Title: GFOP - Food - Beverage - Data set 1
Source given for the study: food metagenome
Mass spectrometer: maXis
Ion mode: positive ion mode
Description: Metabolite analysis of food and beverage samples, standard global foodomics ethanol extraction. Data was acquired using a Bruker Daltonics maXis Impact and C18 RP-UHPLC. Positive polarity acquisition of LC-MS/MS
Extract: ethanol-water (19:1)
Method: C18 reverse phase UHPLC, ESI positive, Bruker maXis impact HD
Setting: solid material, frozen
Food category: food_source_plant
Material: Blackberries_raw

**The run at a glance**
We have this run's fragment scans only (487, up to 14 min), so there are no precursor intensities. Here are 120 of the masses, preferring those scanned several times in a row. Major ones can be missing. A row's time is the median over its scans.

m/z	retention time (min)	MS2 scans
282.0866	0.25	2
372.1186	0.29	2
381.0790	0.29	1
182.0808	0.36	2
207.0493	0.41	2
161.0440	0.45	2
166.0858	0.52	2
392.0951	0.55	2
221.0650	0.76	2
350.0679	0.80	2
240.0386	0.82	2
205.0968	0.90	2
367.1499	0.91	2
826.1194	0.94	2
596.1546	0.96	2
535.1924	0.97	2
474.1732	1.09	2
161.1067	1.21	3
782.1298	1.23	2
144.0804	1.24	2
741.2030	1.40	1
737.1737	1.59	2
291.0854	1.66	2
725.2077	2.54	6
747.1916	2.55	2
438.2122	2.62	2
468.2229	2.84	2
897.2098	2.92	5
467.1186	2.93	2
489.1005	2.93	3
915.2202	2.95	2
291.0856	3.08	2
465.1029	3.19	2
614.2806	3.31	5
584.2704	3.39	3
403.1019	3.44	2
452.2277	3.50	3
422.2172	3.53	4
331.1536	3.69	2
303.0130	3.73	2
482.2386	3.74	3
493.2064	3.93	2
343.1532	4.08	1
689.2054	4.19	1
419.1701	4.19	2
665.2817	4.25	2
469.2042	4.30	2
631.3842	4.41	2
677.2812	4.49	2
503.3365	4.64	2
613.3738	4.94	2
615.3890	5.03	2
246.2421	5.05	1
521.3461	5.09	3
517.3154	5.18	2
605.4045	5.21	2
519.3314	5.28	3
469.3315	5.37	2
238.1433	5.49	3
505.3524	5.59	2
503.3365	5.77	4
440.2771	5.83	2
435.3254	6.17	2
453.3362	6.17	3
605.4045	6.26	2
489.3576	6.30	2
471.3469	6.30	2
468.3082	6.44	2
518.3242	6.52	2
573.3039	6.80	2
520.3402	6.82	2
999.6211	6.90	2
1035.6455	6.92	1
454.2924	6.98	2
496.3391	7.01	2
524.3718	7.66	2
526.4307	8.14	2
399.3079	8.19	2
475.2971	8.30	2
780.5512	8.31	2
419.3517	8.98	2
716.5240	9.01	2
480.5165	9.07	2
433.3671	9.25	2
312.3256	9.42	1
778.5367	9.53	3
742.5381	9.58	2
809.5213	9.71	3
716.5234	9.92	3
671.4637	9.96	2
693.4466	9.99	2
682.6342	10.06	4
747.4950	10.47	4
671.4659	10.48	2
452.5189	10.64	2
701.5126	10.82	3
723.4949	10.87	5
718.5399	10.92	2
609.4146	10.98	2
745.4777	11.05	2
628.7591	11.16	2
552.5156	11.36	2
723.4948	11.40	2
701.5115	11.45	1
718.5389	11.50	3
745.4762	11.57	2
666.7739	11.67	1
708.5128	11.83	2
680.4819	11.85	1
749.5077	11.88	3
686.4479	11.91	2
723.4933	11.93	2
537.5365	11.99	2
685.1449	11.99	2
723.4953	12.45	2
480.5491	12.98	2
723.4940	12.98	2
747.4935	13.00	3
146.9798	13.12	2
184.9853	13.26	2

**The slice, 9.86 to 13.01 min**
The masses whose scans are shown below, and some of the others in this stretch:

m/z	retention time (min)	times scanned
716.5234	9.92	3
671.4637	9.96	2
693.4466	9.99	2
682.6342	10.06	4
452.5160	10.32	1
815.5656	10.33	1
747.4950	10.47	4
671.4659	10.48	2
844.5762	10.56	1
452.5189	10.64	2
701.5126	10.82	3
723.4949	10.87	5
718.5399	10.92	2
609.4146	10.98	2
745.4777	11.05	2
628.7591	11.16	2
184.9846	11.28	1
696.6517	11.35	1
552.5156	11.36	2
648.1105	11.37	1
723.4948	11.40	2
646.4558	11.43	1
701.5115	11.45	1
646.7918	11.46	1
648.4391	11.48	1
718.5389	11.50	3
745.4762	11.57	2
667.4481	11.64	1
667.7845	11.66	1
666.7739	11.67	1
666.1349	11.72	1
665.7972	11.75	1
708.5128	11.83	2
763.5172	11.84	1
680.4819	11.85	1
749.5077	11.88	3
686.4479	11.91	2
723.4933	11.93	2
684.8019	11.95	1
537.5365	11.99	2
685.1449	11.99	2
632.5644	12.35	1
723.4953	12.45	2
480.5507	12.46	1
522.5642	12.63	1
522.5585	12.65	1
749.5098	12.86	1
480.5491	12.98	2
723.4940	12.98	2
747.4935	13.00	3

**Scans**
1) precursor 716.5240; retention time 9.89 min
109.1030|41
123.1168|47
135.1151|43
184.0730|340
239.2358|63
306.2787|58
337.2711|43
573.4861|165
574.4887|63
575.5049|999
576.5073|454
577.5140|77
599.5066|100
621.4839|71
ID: Ion formula C39H75NO8P+; adduct and structure open.
Annotated peaks: 123.1168 C9H15+ | 184.0730 C5H15NO4P+ | 239.2358 C16H31O+ | 306.2787 C20H36NO+ | 573.4861 C37H65O4+ | 575.5049 C37H67O4+ | 621.4839 C34H70O7P+ loss of C5H5NO

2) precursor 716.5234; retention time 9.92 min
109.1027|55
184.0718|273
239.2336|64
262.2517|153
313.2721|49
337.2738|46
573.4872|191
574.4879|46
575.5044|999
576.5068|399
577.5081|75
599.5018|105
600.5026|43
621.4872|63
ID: Ion formula C39H75NO8P+; adduct and structure open.
Annotated peaks: 262.2517 C18H32N+ | 313.2721 C19H37O3+ | 337.2738 C21H37O3+ | 573.4872 C37H65O4+ | 575.5044 C37H67O4+

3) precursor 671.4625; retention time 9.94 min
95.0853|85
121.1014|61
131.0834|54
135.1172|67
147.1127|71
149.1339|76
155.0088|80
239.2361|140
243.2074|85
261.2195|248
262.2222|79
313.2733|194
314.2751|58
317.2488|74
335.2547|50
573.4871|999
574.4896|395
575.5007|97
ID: C37H68O8P+; most likely C37H67O8P as [M+H]+. No structure assigned. Likely class: Glycerophospholipids.
Annotated peaks: 95.0853 C7H11+ | 121.1014 C9H13+ | 135.1172 C10H15+ | 239.2361 C16H31O+ | 261.2195 C18H29O+ | 313.2733 C19H37O3+ | 317.2488 C21H33O2+ | 573.4871 C37H65O4+ loss of H3PO4 | 575.5007 C37H67O4+ loss of HO4P

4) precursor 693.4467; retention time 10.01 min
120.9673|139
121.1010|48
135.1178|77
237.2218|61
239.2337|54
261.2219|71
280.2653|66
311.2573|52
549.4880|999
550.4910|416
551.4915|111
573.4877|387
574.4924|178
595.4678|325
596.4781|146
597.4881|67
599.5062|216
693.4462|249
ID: Elutes with scan 3, and together they fit one molecule, C37H67O8P, as [M+H]+ there and [M+Na]+ here. The ion is then C37H67NaO8P+.
Annotated peaks: 121.1010 C9H13+ | 237.2218 C16H29O+ | 261.2219 C18H29O+ | 573.4877 C35H66NaO4+ | 595.4678 C37H64NaO4+ loss of H3PO4 | 596.4781 C37H65NaO4+• | 597.4881 C37H66NaO4+ loss of HO4P | 693.4462 C37H67NaO8P+ precursor

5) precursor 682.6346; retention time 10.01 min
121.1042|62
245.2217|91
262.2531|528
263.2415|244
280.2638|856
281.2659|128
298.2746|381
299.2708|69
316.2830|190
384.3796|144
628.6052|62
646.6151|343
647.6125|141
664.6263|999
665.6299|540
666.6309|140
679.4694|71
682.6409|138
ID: C42H84NO5+; most likely C42H83NO5 as [M+H]+. No structure assigned.
Annotated peaks: 262.2531 C18H32N+ | 280.2638 C18H34NO+ | 298.2746 C18H36NO2+ | 316.2830 C18H38NO3+ | 628.6052 C42H78NO2+ loss of 3 H2O | 646.6151 C42H80NO3+ loss of 2 H2O | 664.6263 C42H82NO4+ loss of H2O | 682.6409 C42H84NO5+ precursor

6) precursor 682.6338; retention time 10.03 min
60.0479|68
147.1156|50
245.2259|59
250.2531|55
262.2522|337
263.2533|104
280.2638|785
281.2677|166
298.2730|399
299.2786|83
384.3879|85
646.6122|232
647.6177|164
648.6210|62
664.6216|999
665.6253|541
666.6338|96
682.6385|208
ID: C42H84NO5+; most likely C42H83NO5 as [M+H]+. No structure assigned.
Annotated peaks: 245.2259 C18H29+ | 250.2531 C17H32N+ | 262.2522 C18H32N+ | 280.2638 C18H34NO+ | 298.2730 C18H36NO2+ | 646.6122 C42H80NO3+ loss of 2 H2O | 664.6216 C42H82NO4+ loss of H2O | 682.6385 C42H84NO5+ precursor

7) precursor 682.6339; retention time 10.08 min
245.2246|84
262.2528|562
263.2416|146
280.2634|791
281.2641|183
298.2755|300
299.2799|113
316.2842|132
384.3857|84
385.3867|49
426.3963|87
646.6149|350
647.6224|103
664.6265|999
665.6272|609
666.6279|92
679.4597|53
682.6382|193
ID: C42H84NO5+; most likely C42H83NO5 as [M+H]+. No structure assigned. Likely class: Sphingolipids.
Annotated peaks: 245.2246 C18H29+ | 262.2528 C18H32N+ | 280.2634 C18H34NO+ | 298.2755 C18H36NO2+ | 316.2842 C18H38NO3+ | 384.3857 C24H50NO2+ | 426.3963 C26H52NO3+ | 646.6149 C42H80NO3+ loss of 2 H2O | 664.6265 C42H82NO4+ loss of H2O | 682.6382 C42H84NO5+ precursor

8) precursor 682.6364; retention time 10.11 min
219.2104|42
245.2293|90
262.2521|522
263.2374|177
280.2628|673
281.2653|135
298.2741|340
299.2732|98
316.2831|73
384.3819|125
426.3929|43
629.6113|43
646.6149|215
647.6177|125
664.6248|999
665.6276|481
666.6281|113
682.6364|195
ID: C42H84NO5+; most likely C42H83NO5 as [M+H]+. No structure assigned.
Annotated peaks: 219.2104 C16H27+ | 262.2521 C18H32N+ | 263.2374 C18H31O+ | 280.2628 C18H34NO+ | 298.2741 C18H36NO2+ | 299.2732 C22H35+ | 316.2831 C18H38NO3+ | 384.3819 C24H50NO2+ | 426.3929 C26H52NO3+ | 646.6149 C42H80NO3+ loss of 2 H2O | 664.6248 C42H82NO4+ loss of H2O | 682.6364 C42H84NO5+ precursor

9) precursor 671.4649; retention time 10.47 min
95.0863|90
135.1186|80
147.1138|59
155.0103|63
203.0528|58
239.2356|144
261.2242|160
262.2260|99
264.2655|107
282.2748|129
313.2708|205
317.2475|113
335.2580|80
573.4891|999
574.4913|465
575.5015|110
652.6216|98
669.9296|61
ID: C37H68O8P+; most likely C37H67O8P as [M+H]+. No structure assigned. Likely class: Glycerophospholipids.
Annotated peaks: 95.0863 C7H11+ | 155.0103 C3H8O5P+ | 239.2356 C16H31O+ | 317.2475 C21H33O2+ | 335.2580 C21H35O3+ | 573.4891 C37H65O4+ loss of H3PO4 | 575.5015 C37H67O4+ loss of HO4P

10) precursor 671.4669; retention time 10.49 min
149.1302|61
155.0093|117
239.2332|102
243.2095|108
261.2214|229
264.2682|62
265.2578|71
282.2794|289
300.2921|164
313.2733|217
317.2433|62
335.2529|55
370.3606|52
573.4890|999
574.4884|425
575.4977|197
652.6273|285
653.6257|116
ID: C37H68O8P+; most likely C37H67O8P as [M+H]+. No structure assigned.
Annotated peaks: 155.0093 C3H8O5P+ | 243.2095 C18H27+ | 261.2214 C18H29O+ | 313.2733 C19H37O3+ | 573.4890 C37H65O4+ loss of H3PO4

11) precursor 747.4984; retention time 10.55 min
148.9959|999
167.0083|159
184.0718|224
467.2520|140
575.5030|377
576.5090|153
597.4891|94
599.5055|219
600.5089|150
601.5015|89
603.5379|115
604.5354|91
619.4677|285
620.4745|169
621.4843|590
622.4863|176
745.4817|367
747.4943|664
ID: Best ion formula, uncertain: C41H73NaO8P+.
Annotated peaks: 167.0083 C2H9NaO5P+ | 467.2520 C23H41NaO6P+ | 597.4891 C39H65O4+ | 599.5055 C39H67O4+ | 603.5379 C39H71O4+ | 747.4943 C41H73NaO8P+ precursor

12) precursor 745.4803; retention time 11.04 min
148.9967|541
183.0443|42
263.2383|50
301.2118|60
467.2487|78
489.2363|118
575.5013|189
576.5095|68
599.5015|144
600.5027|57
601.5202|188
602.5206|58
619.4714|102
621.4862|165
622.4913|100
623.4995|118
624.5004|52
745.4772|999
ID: C41H71NaO8P+; most likely C41H71O8P as [M+Na]+. No structure assigned. Likely class: Glycerophospholipids. This scan alone may not settle the call.
Annotated peaks: 148.9967 C2H7NaO4P+ | 183.0443 C12H7O2+ | 263.2383 C18H31O+ | 301.2118 C18H30NaO2+ | 489.2363 C25H39NaO6P+ | 601.5202 C39H69O4+ | 621.4862 C39H66NaO4+ | 622.4913 C39H67NaO4+• | 623.4995 C39H68NaO4+ | 745.4772 C41H71NaO8P+ precursor

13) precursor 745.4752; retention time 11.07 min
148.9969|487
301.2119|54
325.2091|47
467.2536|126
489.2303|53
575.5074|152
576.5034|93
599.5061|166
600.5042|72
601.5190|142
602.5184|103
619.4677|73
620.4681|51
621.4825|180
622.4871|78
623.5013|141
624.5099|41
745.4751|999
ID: C41H71NaO8P+; most likely C41H71O8P as [M+Na]+. No structure assigned. This scan alone may not settle the call.
Annotated peaks: 148.9969 C2H7NaO4P+ | 301.2119 C18H30NaO2+ | 599.5061 C39H67O4+ | 621.4825 C39H66NaO4+ | 623.5013 C39H68NaO4+ | 745.4751 C41H71NaO8P+ precursor

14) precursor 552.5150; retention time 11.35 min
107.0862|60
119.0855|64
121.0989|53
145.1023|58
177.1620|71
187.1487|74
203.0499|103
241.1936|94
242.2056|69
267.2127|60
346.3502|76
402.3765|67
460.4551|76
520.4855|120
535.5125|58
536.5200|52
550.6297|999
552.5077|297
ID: By mass alone: 119.0855 C9H11+, 107.0862 C8H11+.

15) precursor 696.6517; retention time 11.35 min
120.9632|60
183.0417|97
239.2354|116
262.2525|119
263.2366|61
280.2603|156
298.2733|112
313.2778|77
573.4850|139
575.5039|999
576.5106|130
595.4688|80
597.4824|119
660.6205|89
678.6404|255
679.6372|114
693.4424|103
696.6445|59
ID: Best ion formula, uncertain: C43H86NO5+. Some main peaks are unassigned, so the spectrum may be mixed.

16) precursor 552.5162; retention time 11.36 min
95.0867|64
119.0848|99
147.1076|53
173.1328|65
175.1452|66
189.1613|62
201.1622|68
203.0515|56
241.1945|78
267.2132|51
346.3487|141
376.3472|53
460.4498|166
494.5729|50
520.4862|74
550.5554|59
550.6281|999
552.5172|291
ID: By mass alone: 173.1328 C13H17+, 119.0848 C9H11+.

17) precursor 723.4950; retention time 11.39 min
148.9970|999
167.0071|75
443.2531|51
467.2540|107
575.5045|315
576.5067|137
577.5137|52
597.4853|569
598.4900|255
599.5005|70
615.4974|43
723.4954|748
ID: [M+Na]+ of C39H73O8P; a weak lead is CCCCCC=CCC=CCCCCCCCC(=O)OCC(COP(=O)(O)OCC)OC(=O)CCCCCCCCCCCCCCC or something close to it.
Annotated peaks: 148.9970 C2H7NaO4P+ | 167.0071 C2H9NaO5P+ | 467.2540 C23H41NaO6P+ | 575.5045 C37H67O4+ | 599.5005 C37H68NaO4+

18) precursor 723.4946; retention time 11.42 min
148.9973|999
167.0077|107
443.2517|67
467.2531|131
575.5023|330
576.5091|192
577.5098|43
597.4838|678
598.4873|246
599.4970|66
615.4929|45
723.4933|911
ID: [M+Na]+ of C39H73O8P; a weak lead is CCCCCC=CCC=CCCCCCCCC(=O)OCC(COP(=O)(O)OCC)OC(=O)CCCCCCCCCCCCCCC or something close to it.
Annotated peaks: 148.9973 C2H7NaO4P+ | 167.0077 C2H9NaO5P+ | 443.2517 C21H41NaO6P+ | 467.2531 C23H41NaO6P+ | 599.4970 C37H68NaO4+ | 615.4929 C37H68NaO5+ | 723.4933 C39H73NaO8P+ precursor

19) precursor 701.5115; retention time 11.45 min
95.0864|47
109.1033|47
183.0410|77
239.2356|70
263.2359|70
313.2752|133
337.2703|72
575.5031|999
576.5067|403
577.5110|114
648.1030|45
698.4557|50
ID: Elutes with scan 17, and together they fit one molecule, C39H73O8P, as [M+Na]+ there and [M+H]+ here. Without that clue: [M+H]+ of C39H73O8P; a weak lead is 1-palmitoyl-2-linoleoyl-glycero-3-phosphoethanol, CCCCCC=CCC=CCCCCCCCC(=O)OC(COC(=O)CCCCCCCCCCCCCCC)COP(=O)(O)OCC or something close to it.
Annotated peaks: 95.0864 C7H11+ | 183.0410 C5H12O5P+ | 239.2356 C16H31O+ | 263.2359 C18H31O+ | 313.2752 C19H37O3+ | 575.5031 C37H67O4+

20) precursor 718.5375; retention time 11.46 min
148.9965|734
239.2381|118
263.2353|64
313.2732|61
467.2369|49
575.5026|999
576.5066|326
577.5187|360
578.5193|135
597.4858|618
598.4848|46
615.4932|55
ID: [M+H]+ of PE 34:1, C39H76NO8P (rule-based lipid annotation).
Annotated peaks: 239.2381 C16H31O+ | 263.2353 C18H31O+ | 313.2732 C19H37O3+ | 575.5026 C37H67O4+ | 577.5187 C37H69O4+ | 597.4858 C32H70O7P+ | 598.4848 C38H64NO4+

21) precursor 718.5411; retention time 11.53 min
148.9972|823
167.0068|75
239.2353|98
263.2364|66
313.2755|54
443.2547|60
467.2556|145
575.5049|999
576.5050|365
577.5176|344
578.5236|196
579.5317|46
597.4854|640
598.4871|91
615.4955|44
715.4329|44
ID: Lipid: PE 34:1 (C39H76NO8P, [M+H]+).
Annotated peaks: 239.2353 C16H31O+ | 263.2364 C18H31O+ | 575.5049 C37H67O4+ | 577.5176 C37H69O4+ | 578.5236 C33H73NO4P+ | 579.5317 C37H71O4+ | 597.4854 C32H70O7P+ | 615.4955 C39H67O5+

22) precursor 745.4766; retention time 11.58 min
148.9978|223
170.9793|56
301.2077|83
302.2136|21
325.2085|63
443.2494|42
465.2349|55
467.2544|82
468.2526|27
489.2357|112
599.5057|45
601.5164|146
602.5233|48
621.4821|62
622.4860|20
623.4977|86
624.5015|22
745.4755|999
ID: C41H71NaO8P+; most likely C41H71O8P as [M+Na]+. No structure assigned. This scan alone may not settle the call.
Annotated peaks: 148.9978 C2H7NaO4P+ | 465.2349 C23H39NaO6P+ | 489.2357 C25H39NaO6P+ | 599.5057 C39H67O4+ | 621.4821 C39H66NaO4+ | 623.4977 C39H68NaO4+ | 745.4755 C41H71NaO8P+ precursor

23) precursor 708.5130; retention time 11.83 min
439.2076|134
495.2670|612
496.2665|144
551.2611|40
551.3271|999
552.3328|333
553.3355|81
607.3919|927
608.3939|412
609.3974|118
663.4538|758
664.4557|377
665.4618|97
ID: Ranked ion formulas (unconfirmed): C51H66NO+ 0.15. Neutral losses: C2H7N to 663.4538.

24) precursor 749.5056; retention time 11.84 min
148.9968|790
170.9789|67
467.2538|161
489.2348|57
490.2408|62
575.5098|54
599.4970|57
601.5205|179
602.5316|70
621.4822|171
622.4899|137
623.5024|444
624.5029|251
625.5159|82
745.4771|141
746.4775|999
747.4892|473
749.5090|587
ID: Ion formula C41H75NaO8P+; adduct and structure open. Likely class: Glycerophospholipids.
Annotated peaks: 148.9968 C2H7NaO4P+ | 601.5205 C39H69O4+ | 625.5159 C39H70NaO4+ | 749.5090 C41H75NaO8P+ precursor

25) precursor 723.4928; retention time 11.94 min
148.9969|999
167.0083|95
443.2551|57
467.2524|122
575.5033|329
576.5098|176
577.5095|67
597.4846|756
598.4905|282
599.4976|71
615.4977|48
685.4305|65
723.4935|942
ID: [M+Na]+ of C39H73O8P; a weak lead is CCCCCC=CCC=CCCCCCCCC(=O)OCC(COP(=O)(O)OCC)OC(=O)CCCCCCCCCCCCCCC or something close to it.
Annotated peaks: 148.9969 C2H7NaO4P+ | 167.0083 C2H9NaO5P+ | 467.2524 C23H41NaO6P+ | 599.4976 C37H68NaO4+ | 723.4935 C39H73NaO8P+ precursor

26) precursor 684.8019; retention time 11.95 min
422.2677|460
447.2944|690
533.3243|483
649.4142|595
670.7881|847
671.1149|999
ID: Likely inorganic or metal-containing ion. This scan alone may not settle the call.

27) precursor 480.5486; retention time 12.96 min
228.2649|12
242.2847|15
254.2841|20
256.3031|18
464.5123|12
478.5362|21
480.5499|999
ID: Ion formula C33H70N+; adduct and structure open.

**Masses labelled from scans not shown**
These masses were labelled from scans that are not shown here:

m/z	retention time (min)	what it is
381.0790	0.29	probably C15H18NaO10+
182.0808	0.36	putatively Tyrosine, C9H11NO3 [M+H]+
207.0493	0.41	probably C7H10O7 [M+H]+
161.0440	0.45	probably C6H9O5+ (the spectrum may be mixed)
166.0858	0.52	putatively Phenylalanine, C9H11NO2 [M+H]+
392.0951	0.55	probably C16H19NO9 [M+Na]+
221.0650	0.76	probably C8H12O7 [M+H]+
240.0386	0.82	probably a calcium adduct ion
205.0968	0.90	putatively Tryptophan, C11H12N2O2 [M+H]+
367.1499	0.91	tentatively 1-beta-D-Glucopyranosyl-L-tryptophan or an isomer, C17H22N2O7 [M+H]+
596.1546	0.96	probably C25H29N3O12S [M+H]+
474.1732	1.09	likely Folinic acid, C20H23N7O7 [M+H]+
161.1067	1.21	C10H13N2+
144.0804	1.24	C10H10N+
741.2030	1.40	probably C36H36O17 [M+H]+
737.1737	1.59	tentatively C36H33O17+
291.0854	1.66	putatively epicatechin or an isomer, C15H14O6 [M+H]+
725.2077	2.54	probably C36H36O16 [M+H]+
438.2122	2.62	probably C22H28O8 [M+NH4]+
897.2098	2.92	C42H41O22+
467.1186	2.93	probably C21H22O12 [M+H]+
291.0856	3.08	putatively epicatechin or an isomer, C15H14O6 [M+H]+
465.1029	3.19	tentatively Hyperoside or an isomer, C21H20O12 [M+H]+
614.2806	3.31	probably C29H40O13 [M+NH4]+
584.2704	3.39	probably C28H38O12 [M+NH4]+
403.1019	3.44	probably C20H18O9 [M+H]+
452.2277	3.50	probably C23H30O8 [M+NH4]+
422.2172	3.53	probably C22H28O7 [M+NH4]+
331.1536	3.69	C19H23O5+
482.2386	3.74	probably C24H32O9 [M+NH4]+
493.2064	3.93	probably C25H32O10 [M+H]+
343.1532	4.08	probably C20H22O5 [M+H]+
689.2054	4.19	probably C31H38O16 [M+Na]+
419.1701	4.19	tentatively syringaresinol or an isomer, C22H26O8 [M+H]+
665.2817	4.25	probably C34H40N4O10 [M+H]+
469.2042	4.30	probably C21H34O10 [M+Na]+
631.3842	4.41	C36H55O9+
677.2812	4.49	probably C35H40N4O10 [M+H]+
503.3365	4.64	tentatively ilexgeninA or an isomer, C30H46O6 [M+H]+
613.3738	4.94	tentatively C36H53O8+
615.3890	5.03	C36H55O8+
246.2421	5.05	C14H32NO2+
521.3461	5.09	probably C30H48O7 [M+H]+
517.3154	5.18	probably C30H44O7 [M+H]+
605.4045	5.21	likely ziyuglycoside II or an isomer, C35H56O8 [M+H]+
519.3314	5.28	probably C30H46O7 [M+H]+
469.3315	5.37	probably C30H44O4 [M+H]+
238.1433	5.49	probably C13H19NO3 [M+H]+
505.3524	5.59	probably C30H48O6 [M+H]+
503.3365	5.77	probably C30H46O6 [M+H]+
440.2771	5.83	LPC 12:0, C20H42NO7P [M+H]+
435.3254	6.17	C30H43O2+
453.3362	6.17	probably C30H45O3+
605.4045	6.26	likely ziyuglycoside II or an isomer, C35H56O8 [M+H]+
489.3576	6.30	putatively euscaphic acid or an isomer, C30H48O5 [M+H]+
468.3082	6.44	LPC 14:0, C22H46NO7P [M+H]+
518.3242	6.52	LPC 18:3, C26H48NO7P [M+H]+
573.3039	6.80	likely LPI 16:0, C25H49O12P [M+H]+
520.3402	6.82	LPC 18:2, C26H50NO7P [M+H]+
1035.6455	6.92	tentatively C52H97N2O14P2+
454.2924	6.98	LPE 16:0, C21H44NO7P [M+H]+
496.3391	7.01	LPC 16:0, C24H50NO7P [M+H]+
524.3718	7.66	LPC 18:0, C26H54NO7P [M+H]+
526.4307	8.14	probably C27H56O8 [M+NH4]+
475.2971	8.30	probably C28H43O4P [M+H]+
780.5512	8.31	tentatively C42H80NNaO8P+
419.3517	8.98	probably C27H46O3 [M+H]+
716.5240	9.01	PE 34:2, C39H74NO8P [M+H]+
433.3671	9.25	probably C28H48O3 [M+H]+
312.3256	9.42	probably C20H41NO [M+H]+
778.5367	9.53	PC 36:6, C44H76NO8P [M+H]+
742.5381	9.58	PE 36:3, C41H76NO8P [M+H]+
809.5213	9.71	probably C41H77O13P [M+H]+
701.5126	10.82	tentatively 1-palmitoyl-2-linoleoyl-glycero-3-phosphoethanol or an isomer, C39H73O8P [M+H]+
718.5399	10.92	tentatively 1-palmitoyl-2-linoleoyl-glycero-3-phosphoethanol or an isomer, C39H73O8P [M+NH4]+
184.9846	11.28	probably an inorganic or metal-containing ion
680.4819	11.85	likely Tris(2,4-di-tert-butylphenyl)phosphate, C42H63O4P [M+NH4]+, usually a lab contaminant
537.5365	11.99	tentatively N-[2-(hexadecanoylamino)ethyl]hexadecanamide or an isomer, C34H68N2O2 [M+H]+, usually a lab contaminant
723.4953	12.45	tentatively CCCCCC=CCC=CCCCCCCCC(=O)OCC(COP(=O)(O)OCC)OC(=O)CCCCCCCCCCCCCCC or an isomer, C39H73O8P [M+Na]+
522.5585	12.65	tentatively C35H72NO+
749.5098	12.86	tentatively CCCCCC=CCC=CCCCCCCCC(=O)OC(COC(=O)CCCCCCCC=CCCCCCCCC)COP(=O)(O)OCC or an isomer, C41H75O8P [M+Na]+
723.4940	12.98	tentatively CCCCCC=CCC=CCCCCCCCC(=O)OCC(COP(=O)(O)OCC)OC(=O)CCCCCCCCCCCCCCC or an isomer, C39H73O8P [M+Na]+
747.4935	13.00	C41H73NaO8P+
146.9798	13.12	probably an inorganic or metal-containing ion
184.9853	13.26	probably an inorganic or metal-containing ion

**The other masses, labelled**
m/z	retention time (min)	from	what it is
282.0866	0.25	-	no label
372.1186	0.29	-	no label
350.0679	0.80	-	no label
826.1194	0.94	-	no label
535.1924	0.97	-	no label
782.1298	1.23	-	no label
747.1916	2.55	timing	probably [M+Na]+ of the molecule that gives 725.2077 (C36H36O16)
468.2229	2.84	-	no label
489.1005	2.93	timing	probably [M+Na]+ of the molecule that gives 467.1186 (C21H22O12)
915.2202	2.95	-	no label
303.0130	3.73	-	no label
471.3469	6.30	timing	probably [M+H-H2O]+ of the molecule that gives 489.3576 (putatively euscaphic acid or an isomer)
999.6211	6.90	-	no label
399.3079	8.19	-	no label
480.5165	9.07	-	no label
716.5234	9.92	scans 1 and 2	C39H75NO8P+
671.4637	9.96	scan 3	probably C37H67O8P [M+H]+
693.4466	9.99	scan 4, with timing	probably [M+Na]+ of the molecule that gives 671.4637 (C37H67O8P)
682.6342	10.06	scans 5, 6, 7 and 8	probably C42H83NO5 [M+H]+
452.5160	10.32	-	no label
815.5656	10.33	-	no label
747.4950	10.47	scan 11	tentatively C41H73NaO8P+
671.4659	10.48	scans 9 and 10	probably C37H67O8P [M+H]+
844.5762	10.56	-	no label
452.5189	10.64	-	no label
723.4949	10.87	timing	probably [M+Na]+ of the molecule that gives 701.5126 (C39H73O8P)
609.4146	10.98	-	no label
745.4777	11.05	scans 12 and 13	probably C41H71O8P [M+Na]+
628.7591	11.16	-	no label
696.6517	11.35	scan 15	tentatively C43H86NO5+ (the spectrum may be mixed)
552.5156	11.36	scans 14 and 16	no label
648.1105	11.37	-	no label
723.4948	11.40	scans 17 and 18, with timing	tentatively CCCCCC=CCC=CCCCCCCCC(=O)OCC(COP(=O)(O)OCC)OC(=O)CCCCCCCCCCCCCCC or an isomer, C39H73O8P [M+Na]+, though it may just be [M+Na]+ of the molecule that gives 701.5115 (C39H73O8P)
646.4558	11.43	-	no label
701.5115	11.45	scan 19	tentatively 1-palmitoyl-2-linoleoyl-glycero-3-phosphoethanol or an isomer, C39H73O8P [M+H]+
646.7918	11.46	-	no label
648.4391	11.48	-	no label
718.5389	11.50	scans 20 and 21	PE 34:1, C39H76NO8P [M+H]+
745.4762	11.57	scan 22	probably C41H71O8P [M+Na]+
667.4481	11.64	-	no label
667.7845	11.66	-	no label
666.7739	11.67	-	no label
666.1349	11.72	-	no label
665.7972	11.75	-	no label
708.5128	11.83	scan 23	no label
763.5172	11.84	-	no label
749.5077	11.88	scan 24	C41H75NaO8P+
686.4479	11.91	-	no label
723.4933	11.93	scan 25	tentatively CCCCCC=CCC=CCCCCCCCC(=O)OCC(COP(=O)(O)OCC)OC(=O)CCCCCCCCCCCCCCC or an isomer, C39H73O8P [M+Na]+
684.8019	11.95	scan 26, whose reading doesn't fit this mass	no label
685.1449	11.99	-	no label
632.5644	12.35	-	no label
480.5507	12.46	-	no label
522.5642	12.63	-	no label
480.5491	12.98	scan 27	probably C33H70N+

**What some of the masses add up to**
- At 2.54 min, 2 masses probably come from one molecule, C36H36O16: 725.2077 [M+H]+ and 747.1916 [M+Na]+.
- At 2.93 min, 2 masses probably come from one molecule, C21H22O12: 467.1186 [M+H]+ and 489.1005 [M+Na]+.
- At 6.30 min, 2 masses probably come from one molecule, putatively euscaphic acid or an isomer (C30H48O5): 489.3576 [M+H]+ and 471.3469 [M+H-H2O]+.
- At 9.96 min, 2 masses probably come from one molecule, C37H67O8P: 671.4637 [M+H]+ and 693.4466 [M+Na]+.
- At 10.82 min, 2 masses probably come from one molecule, tentatively 1-palmitoyl-2-linoleoyl-glycero-3-phosphoethanol or an isomer (C39H73O8P): 701.5126 [M+H]+ and 723.4949 [M+Na]+.